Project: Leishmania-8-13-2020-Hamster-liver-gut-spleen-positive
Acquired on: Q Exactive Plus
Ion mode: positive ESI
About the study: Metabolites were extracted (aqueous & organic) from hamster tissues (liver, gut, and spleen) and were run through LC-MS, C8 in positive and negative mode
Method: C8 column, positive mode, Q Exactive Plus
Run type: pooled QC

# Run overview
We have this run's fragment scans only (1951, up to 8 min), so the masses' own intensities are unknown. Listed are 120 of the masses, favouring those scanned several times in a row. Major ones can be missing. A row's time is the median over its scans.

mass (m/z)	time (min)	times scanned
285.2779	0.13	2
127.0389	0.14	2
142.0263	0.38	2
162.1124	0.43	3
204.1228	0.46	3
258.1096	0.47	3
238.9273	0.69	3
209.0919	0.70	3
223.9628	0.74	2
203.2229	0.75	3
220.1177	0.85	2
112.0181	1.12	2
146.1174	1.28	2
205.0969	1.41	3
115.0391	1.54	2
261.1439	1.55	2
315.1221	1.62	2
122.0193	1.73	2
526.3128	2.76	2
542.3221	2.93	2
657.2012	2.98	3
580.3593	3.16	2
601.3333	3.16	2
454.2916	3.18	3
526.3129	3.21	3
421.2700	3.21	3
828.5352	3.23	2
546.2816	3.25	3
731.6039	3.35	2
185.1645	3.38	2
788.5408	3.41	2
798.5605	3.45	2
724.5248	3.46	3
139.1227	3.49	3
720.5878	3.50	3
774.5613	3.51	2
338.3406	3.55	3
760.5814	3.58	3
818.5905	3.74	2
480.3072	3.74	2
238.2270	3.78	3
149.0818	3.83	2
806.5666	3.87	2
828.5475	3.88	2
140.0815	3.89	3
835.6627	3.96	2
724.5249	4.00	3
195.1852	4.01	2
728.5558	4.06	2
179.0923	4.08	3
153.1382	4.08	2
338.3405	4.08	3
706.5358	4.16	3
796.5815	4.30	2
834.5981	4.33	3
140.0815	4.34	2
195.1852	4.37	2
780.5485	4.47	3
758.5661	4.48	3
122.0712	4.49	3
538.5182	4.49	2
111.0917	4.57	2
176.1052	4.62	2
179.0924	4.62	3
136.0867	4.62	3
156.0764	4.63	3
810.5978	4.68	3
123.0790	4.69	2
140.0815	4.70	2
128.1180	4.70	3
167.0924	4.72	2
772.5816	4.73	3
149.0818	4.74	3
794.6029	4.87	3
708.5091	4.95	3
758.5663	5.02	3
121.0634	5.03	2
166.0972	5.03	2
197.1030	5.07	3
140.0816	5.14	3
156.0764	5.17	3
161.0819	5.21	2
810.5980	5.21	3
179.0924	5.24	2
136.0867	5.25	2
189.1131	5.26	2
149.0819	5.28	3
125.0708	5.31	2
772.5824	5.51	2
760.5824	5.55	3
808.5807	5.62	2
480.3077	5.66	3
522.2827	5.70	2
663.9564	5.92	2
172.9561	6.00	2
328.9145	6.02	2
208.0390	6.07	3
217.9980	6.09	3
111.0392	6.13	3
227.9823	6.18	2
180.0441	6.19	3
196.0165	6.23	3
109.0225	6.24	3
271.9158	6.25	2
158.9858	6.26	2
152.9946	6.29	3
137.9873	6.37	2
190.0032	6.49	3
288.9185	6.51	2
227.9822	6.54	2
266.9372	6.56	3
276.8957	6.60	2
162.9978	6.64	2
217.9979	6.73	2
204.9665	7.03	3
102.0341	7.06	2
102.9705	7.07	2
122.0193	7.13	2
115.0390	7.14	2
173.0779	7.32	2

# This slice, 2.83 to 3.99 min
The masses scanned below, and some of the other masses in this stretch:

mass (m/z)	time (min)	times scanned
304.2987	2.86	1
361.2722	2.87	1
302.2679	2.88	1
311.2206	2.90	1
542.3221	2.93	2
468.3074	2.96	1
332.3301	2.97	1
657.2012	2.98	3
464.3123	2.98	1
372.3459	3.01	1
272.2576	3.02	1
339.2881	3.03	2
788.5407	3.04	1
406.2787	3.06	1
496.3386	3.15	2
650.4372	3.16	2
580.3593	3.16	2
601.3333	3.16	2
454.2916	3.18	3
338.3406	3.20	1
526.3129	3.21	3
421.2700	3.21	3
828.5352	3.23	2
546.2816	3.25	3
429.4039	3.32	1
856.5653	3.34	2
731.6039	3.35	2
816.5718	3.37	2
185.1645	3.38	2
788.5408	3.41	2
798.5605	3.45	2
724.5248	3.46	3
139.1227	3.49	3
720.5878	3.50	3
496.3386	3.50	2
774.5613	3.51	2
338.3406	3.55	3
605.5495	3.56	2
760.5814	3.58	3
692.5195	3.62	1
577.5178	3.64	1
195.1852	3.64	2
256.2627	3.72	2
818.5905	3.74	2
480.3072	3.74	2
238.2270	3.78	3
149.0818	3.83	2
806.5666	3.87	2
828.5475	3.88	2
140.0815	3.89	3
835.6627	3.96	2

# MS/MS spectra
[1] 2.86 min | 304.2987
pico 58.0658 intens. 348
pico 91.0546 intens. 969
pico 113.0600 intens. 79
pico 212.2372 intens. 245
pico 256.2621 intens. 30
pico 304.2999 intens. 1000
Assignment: Benzododecinium, C21H38N, [M]+, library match (level 2). SMILES CCCCCCCCCCCC[N+](C)(C)Cc1ccccc1 The spectrum does not place double bonds or branches.
Peak formulas, by exact mass:
- 304.2999 C21H38N+ (precursor)
- 212.2372 C14H30N+ (C7H8 lost)
- 91.0546 C7H7+
- 58.0658 C3H8N+

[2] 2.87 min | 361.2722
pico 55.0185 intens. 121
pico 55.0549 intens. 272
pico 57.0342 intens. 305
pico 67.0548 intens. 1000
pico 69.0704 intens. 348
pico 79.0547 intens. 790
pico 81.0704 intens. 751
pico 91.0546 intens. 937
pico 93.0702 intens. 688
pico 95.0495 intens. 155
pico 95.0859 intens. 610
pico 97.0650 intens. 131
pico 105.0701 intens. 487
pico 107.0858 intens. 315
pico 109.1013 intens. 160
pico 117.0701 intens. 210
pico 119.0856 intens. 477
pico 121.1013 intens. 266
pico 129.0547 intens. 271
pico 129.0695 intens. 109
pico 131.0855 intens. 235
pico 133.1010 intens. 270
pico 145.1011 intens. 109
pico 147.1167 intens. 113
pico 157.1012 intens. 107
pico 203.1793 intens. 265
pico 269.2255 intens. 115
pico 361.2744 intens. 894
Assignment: Ion formula C23H37O3+; adduct and structure open. (p = 1.00).
Peak formulas, by exact mass:
- 361.2744 C23H37O3+ (precursor)
- 203.1793 C15H23+ (C8H14O3 lost)
- 157.1012 C12H13+
- 147.1167 C11H15+
- 145.1011 C11H13+
- 133.1010 C10H13+
- 131.0855 C10H11+
- 129.0695 C10H9+
- 129.0547 C6H9O3+
- 121.1013 C9H13+
- 119.0856 C9H11+
- 117.0701 C9H9+
- 109.1013 C8H13+
- 107.0858 C8H11+
- 105.0701 C8H9+
- 97.0650 C6H9O+
- 95.0859 C7H11+
- 95.0495 C6H7O+
- 93.0702 C7H9+
- 91.0546 C7H7+
- 81.0704 C6H9+
- 79.0547 C6H7+
- 69.0704 C5H9+
- 67.0548 C5H7+
- 57.0342 C3H5O+
- 55.0549 C4H7+
- 55.0185 C3H3O+

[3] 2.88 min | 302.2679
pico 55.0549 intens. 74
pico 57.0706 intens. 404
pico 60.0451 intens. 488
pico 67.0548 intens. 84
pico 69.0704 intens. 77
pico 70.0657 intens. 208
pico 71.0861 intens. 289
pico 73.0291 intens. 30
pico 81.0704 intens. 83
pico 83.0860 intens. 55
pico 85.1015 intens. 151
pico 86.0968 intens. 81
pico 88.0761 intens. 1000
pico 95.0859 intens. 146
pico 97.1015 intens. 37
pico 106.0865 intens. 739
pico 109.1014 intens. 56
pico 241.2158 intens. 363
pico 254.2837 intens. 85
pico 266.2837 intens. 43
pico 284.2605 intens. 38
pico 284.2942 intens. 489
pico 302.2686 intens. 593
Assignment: Ion C17H36NO3+, likely [M+H]+ of C17H35NO3; structure open. (p = 0.97).
Candidates for C17H35NO3 [M+H]+, with the chance of each:
- 33% N,N-bis(2-hydroxyethyl)tridecanamide, CCCCCCCCCCCCC(=O)N(CCO)CCO
- 67% not listed
Peak formulas, by exact mass:
- 302.2686 C17H36NO3+ (precursor)
- 241.2158 C15H29O2+ (C2H7NO lost)
- 109.1014 C8H13+
- 106.0865 C4H12NO2+ (C13H24O lost)
- 95.0859 C7H11+
- 88.0761 C4H10NO+
- 86.0968 C5H12N+
- 85.1015 C6H13+
- 83.0860 C6H11+
- 81.0704 C6H9+
- 71.0861 C5H11+
- 70.0657 C4H8N+
- 69.0704 C5H9+
- 67.0548 C5H7+
- 60.0451 C2H6NO+
- 57.0706 C4H9+
- 55.0549 C4H7+

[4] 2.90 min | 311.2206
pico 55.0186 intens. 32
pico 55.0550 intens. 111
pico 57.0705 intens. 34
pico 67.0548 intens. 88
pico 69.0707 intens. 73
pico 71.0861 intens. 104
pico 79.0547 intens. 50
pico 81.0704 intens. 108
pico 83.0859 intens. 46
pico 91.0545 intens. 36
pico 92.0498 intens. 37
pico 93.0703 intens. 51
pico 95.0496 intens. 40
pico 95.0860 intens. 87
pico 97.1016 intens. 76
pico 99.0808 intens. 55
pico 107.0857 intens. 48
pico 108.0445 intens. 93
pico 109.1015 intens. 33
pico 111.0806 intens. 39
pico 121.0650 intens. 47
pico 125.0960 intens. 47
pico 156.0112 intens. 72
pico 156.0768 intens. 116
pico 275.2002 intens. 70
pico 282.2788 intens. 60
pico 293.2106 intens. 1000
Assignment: Ion formula C18H31O4+; adduct and structure open. (p = 1.00).
Peak formulas, by exact mass:
- 293.2106 C18H29O3+ (H2O lost)
- 275.2002 C18H27O2+ (2 H2O lost)
- 125.0960 C8H13O+ (C10H18O3 lost)
- 121.0650 C8H9O+ (C10H22O3 lost)
- 107.0857 C8H11+
- 99.0808 C6H11O+
- 97.1016 C7H13+
- 95.0860 C7H11+
- 95.0496 C6H7O+
- 93.0703 C7H9+
- 83.0859 C6H11+
- 81.0704 C6H9+
- 79.0547 C6H7+
- 71.0861 C5H11+
- 69.0707 C5H9+
- 67.0548 C5H7+
- 55.0550 C4H7+

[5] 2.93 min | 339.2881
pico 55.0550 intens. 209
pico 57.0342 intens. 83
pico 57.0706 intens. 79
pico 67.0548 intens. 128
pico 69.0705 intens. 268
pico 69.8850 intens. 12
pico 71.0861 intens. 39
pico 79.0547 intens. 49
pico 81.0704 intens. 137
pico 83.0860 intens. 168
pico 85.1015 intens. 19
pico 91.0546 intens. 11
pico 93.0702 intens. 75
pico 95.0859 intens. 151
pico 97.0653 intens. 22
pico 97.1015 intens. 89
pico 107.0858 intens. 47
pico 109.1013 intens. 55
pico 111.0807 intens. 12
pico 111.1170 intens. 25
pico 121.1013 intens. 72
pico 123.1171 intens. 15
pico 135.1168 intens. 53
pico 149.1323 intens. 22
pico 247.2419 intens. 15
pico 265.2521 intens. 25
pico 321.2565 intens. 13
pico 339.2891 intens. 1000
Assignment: Ion C21H39O3+, likely [M+H-H2O]+ of C21H40O4; structure open. (p = 0.98).
Peak formulas, by exact mass:
- 339.2891 C21H39O3+ (precursor)
- 265.2521 C18H33O+ (C3H6O2 lost)
- 247.2419 C18H31+ (C3H8O3 lost)
- 149.1323 C11H17+ (C10H22O3 lost)
- 135.1168 C10H15+
- 123.1171 C9H15+
- 121.1013 C9H13+
- 111.1170 C8H15+
- 111.0807 C7H11O+
- 109.1013 C8H13+
- 107.0858 C8H11+
- 97.1015 C7H13+
- 97.0653 C6H9O+
- 95.0859 C7H11+
- 93.0702 C7H9+
- 91.0546 C7H7+
- 85.1015 C6H13+
- 83.0860 C6H11+
- 81.0704 C6H9+
- 79.0547 C6H7+
- 71.0861 C5H11+
- 69.0705 C5H9+
- 67.0548 C5H7+
- 57.0706 C4H9+
- 57.0342 C3H5O+
- 55.0550 C4H7+

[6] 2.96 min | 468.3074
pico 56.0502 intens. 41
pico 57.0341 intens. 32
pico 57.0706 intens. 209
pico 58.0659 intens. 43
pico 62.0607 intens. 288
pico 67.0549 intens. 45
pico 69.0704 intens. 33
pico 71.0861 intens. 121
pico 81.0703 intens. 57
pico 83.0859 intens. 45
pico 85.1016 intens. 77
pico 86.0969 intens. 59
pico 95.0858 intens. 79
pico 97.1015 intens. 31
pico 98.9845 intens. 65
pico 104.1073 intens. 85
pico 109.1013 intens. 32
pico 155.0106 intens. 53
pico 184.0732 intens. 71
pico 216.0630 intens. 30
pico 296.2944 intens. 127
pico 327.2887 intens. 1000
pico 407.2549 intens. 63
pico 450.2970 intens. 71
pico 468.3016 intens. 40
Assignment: Ion formula C22H47NO7P+; adduct and structure open. (p = 1.00).
Peak formulas, by exact mass:
- 450.2970 C22H45NO6P+ (H2O lost)
- 407.2549 C20H40O6P+ (C2H7NO lost)
- 327.2887 C20H39O3+ (C2H8NO4P lost)
- 296.2944 C19H38NO+ (C3H9O6P lost)
- 184.0732 C5H15NO4P+
- 155.0106 C3H8O5P+
- 104.1073 C5H14NO+
- 98.9845 H4O4P+
- 95.0858 C7H11+
- 86.0969 C5H12N+
- 85.1016 C6H13+
- 83.0859 C6H11+
- 81.0703 C6H9+
- 71.0861 C5H11+
- 67.0549 C5H7+
- 62.0607 C2H8NO+
- 58.0659 C3H8N+
- 57.0706 C4H9+
- 56.0502 C3H6N+

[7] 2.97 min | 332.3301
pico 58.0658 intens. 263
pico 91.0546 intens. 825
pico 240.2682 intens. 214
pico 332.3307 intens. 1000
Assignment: Ion formula C23H42N+; adduct and structure open. (p = 1.00).
Peak formulas, by exact mass:
- 332.3307 C23H42N+ (precursor)
- 240.2682 C16H34N+ (C7H8 lost)
- 91.0546 C7H7+
- 58.0658 C3H8N+

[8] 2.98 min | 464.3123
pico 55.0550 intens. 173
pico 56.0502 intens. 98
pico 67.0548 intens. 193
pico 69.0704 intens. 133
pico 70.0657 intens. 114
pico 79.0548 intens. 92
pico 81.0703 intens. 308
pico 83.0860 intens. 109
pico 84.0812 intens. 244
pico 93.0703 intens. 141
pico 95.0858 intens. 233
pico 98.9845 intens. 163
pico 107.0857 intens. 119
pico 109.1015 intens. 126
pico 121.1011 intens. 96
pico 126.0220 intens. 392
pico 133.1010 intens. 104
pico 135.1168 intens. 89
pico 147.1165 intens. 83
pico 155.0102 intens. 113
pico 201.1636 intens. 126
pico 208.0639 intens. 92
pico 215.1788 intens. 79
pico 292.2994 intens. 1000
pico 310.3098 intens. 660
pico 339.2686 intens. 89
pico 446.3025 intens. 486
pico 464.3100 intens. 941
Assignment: [M+H]+ of C23H46NO6P. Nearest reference: LPE O-18:2; the fit is partial.
Peak formulas, by exact mass:
- 464.3100 C23H47NO6P+ (precursor)
- 446.3025 C23H45NO5P+ (H2O lost)
- 310.3098 C20H40NO+ (C3H7O5P lost)
- 292.2994 C20H38N+ (C3H9O6P lost)
- 155.0102 C3H8O5P+
- 135.1168 C10H15+
- 121.1011 C9H13+
- 109.1015 C8H13+
- 107.0857 C8H11+
- 98.9845 H4O4P+
- 95.0858 C7H11+
- 93.0703 C7H9+
- 84.0812 C5H10N+
- 83.0860 C6H11+
- 81.0703 C6H9+
- 79.0548 C6H7+
- 70.0657 C4H8N+

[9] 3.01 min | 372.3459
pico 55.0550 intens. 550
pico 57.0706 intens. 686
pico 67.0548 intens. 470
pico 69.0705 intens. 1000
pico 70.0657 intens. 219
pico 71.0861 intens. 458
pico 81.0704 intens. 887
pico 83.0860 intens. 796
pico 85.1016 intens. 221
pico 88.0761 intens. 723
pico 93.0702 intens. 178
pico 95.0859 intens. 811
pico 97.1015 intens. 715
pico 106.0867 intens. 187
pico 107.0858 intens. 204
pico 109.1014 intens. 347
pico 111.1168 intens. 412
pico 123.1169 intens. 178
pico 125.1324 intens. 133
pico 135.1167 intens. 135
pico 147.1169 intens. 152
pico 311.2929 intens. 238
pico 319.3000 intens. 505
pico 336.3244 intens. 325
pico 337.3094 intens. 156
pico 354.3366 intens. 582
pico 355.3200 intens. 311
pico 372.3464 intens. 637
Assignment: Ion formula C22H46NO3+; adduct and structure open. (p = 0.99).
Peak formulas, by exact mass:
- 372.3464 C22H46NO3+ (precursor)
- 355.3200 C22H43O3+ (NH3 lost)
- 354.3366 C22H44NO2+ (H2O lost)
- 337.3094 C22H41O2+ (H2O + NH3 lost)
- 319.3000 C22H39O+ (2 H2O + NH3 lost)
- 147.1169 C11H15+
- 135.1167 C10H15+
- 125.1324 C9H17+
- 123.1169 C9H15+
- 111.1168 C8H15+
- 109.1014 C8H13+
- 107.0858 C8H11+
- 97.1015 C7H13+
- 95.0859 C7H11+
- 93.0702 C7H9+
- 85.1016 C6H13+
- 83.0860 C6H11+
- 81.0704 C6H9+
- 71.0861 C5H11+
- 69.0705 C5H9+
- 67.0548 C5H7+
- 57.0706 C4H9+
- 55.0550 C4H7+

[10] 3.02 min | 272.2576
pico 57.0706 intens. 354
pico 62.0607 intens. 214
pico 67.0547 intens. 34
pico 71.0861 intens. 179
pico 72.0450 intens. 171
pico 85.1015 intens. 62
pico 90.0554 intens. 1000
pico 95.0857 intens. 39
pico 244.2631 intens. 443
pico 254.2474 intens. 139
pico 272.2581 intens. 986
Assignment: Ion C16H34NO2+, likely [M+H]+ of C16H33NO2; structure open. (p = 0.86).
Peak formulas, by exact mass:
- 272.2581 C16H34NO2+ (precursor)
- 254.2474 C16H32NO+ (H2O lost)
- 244.2631 C15H34NO+ (CO lost)
- 90.0554 C3H8NO2+ (C13H26 lost)
- 85.1015 C6H13+ (C10H21NO2 lost)
- 72.0450 C3H6NO+
- 71.0861 C5H11+
- 62.0607 C2H8NO+
- 57.0706 C4H9+

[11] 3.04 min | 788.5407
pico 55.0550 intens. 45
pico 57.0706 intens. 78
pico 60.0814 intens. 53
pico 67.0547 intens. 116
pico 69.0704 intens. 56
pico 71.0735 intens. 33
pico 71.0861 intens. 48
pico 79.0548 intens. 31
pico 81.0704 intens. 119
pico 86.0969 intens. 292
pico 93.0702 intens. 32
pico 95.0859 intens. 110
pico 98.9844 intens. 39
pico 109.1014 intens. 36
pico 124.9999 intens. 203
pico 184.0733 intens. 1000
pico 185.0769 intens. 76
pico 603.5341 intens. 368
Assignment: Level 3: PS 36:2 | C42H78NO10P | [M+H]+.
Peak formulas, by exact mass:
- 603.5341 C39H71O4+ (C3H8NO6P lost)
- 95.0859 C7H11+
- 81.0704 C6H9+
- 71.0861 C5H11+
- 69.0704 C5H9+
- 67.0547 C5H7+
- 57.0706 C4H9+
- 55.0550 C4H7+

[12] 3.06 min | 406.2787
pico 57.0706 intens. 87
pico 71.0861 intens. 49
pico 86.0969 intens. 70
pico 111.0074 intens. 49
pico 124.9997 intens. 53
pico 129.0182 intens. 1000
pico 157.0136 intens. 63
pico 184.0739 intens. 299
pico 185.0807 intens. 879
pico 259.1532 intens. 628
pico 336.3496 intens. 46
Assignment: Ion C20H40NO7+, likely [M+NH4]+ of C20H36O7; structure open. (p = 0.97).
Candidates for C20H36O7 [M+NH4]+, with the chance of each:
- 28% CCCCCCOC(=O)C(O)(CC(=O)OCCCC)CC(=O)OCCCC
- 15% CCCCCCOC(=O)CC(O)(CC(=O)OCCCC)C(=O)OCCCC (in silico)
- 4% tributyl 2-ethoxypropane-1,2,3-tricarboxylate, CCCCOC(=O)CC(CC(=O)OCCCC)(OCC)C(=O)OCCCC
- 53% not listed
Peak formulas, by exact mass:
- 185.0807 C9H13O4+
- 157.0136 C6H5O5+
- 129.0182 C5H5O4+
- 111.0074 C5H3O3+
- 71.0861 C5H11+
- 57.0706 C4H9+

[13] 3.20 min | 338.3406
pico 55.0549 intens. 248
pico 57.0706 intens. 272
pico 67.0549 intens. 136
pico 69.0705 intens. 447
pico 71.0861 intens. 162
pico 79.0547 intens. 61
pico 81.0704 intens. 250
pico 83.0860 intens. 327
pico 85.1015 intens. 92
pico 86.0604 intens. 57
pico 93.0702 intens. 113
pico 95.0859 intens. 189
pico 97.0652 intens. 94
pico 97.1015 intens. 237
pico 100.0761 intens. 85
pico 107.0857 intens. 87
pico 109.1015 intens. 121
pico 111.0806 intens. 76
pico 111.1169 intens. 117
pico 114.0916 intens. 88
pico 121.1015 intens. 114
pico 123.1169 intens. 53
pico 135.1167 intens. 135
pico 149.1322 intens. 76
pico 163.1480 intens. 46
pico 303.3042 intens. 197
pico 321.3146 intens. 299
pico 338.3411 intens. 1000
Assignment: Ion formula C22H44NO+; adduct and structure open. (p = 1.00).
Peak formulas, by exact mass:
- 338.3411 C22H44NO+ (precursor)
- 321.3146 C22H41O+ (NH3 lost)
- 303.3042 C22H39+ (H2O + NH3 lost)
- 163.1480 C12H19+
- 149.1322 C11H17+
- 135.1167 C10H15+
- 123.1169 C9H15+
- 121.1015 C9H13+
- 114.0916 C6H12NO+
- 111.1169 C8H15+
- 111.0806 C7H11O+
- 109.1015 C8H13+
- 107.0857 C8H11+
- 100.0761 C5H10NO+
- 97.1015 C7H13+
- 97.0652 C6H9O+
- 95.0859 C7H11+
- 93.0702 C7H9+
- 86.0604 C4H8NO+
- 85.1015 C6H13+
- 83.0860 C6H11+
- 81.0704 C6H9+
- 79.0547 C6H7+
- 71.0861 C5H11+
- 69.0705 C5H9+
- 67.0549 C5H7+
- 57.0706 C4H9+
- 55.0549 C4H7+

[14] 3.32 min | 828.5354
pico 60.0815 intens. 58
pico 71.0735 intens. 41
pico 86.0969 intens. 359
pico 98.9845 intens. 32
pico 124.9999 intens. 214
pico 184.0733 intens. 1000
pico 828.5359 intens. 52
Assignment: Ion formula C42H80NNaO11P+; adduct and structure open. (p = 0.91). Class: Glycerophospholipids. Another ion of the same compound would help confirm this.
Peak formulas, by exact mass:
- 828.5359 C42H80NNaO11P+ (precursor)
- 86.0969 C5H12N+
- 60.0815 C3H10N+

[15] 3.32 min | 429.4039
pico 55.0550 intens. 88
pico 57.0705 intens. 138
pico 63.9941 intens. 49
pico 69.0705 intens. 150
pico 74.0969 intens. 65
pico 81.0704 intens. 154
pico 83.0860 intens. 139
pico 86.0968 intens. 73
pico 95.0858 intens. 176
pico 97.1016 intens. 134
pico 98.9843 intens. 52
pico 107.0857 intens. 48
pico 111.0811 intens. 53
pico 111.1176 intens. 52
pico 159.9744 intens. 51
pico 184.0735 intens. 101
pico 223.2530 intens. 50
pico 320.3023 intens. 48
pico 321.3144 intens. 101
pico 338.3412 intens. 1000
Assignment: Ion formula C25H53N2O3+; adduct and structure open. (p = 0.97).
Peak formulas, by exact mass:
- 338.3412 C22H44NO+ (C3H9NO2 lost)
- 111.1176 C8H15+
- 111.0811 C7H11O+
- 107.0857 C8H11+
- 97.1016 C7H13+
- 95.0858 C7H11+
- 86.0968 C5H12N+
- 83.0860 C6H11+
- 81.0704 C6H9+
- 74.0969 C4H12N+
- 69.0705 C5H9+
- 57.0705 C4H9+
- 55.0550 C4H7+

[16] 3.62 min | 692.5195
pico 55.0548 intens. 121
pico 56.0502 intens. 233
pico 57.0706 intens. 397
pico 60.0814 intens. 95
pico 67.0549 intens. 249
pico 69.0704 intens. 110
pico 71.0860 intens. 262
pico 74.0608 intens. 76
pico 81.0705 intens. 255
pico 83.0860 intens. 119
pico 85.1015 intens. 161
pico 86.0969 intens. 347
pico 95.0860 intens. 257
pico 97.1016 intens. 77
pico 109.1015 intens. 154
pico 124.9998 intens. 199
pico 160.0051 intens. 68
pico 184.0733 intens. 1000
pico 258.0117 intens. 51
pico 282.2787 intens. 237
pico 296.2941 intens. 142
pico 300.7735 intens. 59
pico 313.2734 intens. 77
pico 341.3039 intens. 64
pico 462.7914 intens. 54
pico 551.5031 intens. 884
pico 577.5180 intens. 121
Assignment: Ion formula C37H75NO8P+; adduct and structure open. This scan alone may not settle the call. (p = 0.92).
Peak formulas, by exact mass:
- 551.5031 C35H67O4+ (C2H8NO4P lost)
- 313.2734 C19H37O3+
- 296.2941 C19H38NO+
- 282.2787 C18H36NO+
- 184.0733 C5H15NO4P+
- 124.9998 C2H6O4P+
- 109.1015 C8H13+
- 97.1016 C7H13+
- 95.0860 C7H11+
- 86.0969 C5H12N+
- 85.1015 C6H13+
- 83.0860 C6H11+
- 81.0705 C6H9+
- 74.0608 C3H8NO+
- 71.0860 C5H11+
- 69.0704 C5H9+
- 67.0549 C5H7+
- 60.0814 C3H10N+
- 57.0706 C4H9+
- 56.0502 C3H6N+
- 55.0548 C4H7+

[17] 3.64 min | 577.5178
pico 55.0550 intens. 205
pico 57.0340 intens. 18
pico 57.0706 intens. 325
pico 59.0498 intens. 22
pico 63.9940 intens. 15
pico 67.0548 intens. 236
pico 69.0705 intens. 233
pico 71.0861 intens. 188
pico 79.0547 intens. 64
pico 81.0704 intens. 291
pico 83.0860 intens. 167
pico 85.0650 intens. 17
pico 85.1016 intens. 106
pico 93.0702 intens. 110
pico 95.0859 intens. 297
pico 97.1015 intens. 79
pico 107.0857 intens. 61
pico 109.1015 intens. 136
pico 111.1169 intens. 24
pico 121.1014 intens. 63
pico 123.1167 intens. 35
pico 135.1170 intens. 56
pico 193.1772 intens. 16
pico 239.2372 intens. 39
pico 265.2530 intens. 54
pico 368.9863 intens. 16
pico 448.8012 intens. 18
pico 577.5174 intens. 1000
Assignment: Tentative composition C37H69O4+.
Peak formulas, by exact mass:
- 577.5174 C37H69O4+ (precursor)
- 265.2530 C18H33O+
- 239.2372 C16H31O+
- 135.1170 C10H15+
- 123.1167 C9H15+
- 121.1014 C9H13+
- 111.1169 C8H15+
- 109.1015 C8H13+
- 107.0857 C8H11+
- 97.1015 C7H13+
- 95.0859 C7H11+
- 93.0702 C7H9+
- 85.1016 C6H13+
- 85.0650 C5H9O+
- 83.0860 C6H11+
- 81.0704 C6H9+
- 79.0547 C6H7+
- 71.0861 C5H11+
- 69.0705 C5H9+
- 67.0548 C5H7+
- 59.0498 C3H7O+
- 57.0706 C4H9+
- 57.0340 C3H5O+
- 55.0550 C4H7+

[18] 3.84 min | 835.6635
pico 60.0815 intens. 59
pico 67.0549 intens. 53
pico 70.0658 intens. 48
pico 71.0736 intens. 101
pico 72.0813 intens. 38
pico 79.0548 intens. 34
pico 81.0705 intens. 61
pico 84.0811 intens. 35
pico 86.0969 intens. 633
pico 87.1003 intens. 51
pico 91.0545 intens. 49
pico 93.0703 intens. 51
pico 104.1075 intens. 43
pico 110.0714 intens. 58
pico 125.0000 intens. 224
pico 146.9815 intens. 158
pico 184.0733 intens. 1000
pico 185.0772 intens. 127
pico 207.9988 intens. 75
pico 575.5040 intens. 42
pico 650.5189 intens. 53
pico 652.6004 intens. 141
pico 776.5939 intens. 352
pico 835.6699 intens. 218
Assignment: Ion formula C47H93N2NaO6P+; adduct and structure open. (p = 0.92).
Peak formulas, by exact mass:
- 835.6699 C47H93N2NaO6P+ (precursor)
- 776.5939 C44H84NNaO6P+ (C3H9N lost)
- 652.6004 C42H79NNaO2+ (C5H14NO4P lost)
- 207.9988 C3H8NNaO6P+
- 146.9815 C2H5NaO4P+
- 104.1075 C5H14NO+
- 93.0703 C7H9+
- 91.0545 C7H7+
- 86.0969 C5H12N+
- 81.0705 C6H9+
- 70.0658 C4H8N+
- 67.0549 C5H7+
- 60.0815 C3H10N+

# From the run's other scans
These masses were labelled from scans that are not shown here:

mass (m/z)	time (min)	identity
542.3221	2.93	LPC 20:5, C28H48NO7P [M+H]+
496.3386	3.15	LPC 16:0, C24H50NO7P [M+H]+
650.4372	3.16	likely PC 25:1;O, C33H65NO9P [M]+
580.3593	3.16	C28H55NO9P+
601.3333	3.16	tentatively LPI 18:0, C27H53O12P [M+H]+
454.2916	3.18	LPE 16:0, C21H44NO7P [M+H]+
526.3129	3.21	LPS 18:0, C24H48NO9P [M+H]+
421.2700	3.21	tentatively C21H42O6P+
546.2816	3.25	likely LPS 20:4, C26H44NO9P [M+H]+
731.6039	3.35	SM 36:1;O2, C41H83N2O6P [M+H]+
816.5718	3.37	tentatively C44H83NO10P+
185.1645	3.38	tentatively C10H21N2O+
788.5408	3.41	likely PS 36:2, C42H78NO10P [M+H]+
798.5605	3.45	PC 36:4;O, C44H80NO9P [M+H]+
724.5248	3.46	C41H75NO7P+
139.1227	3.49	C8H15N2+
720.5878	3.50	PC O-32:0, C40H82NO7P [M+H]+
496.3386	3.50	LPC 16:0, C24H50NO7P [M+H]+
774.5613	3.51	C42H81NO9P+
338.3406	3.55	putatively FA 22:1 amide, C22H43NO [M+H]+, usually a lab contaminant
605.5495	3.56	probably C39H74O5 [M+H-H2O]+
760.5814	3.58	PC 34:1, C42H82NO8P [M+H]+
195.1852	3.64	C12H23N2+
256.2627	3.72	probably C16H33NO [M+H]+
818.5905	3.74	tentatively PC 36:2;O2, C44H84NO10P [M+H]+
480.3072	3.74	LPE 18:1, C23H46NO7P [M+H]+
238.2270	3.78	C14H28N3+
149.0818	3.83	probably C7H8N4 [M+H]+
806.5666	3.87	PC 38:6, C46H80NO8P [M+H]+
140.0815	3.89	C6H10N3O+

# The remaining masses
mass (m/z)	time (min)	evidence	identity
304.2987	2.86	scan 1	putatively Benzododecinium or an isomer, C21H38N [M]+, usually a lab contaminant
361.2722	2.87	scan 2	C23H37O3+
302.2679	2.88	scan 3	probably C17H35NO3 [M+H]+
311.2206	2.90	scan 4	C18H31O4+
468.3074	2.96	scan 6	C22H47NO7P+
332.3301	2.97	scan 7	C23H42N+
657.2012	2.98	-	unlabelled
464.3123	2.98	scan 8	tentatively LPE O-18:2 or an isomer, C23H46NO6P [M+H]+
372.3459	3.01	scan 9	C22H46NO3+
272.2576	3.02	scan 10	probably C16H33NO2 [M+H]+
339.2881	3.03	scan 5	probably C21H40O4 [M+H-H2O]+
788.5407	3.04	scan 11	PS 36:2, C42H78NO10P [M+H]+
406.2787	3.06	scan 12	probably C20H36O7 [M+NH4]+
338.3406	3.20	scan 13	C22H44NO+
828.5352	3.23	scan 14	probably C42H80NNaO11P+
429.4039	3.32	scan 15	C25H53N2O3+
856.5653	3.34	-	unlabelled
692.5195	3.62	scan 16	probably C37H75NO8P+
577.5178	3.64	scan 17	tentatively C37H69O4+
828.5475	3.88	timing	probably [M+Na]+ of the molecule that gives 806.5666 (PC 38:6)
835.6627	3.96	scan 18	C47H93N2NaO6P+

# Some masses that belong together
- At 3.87 min, 2 masses probably come from one molecule, PC 38:6 (C46H80NO8P): 806.5666 [M+H]+ and 828.5475 [M+Na]+.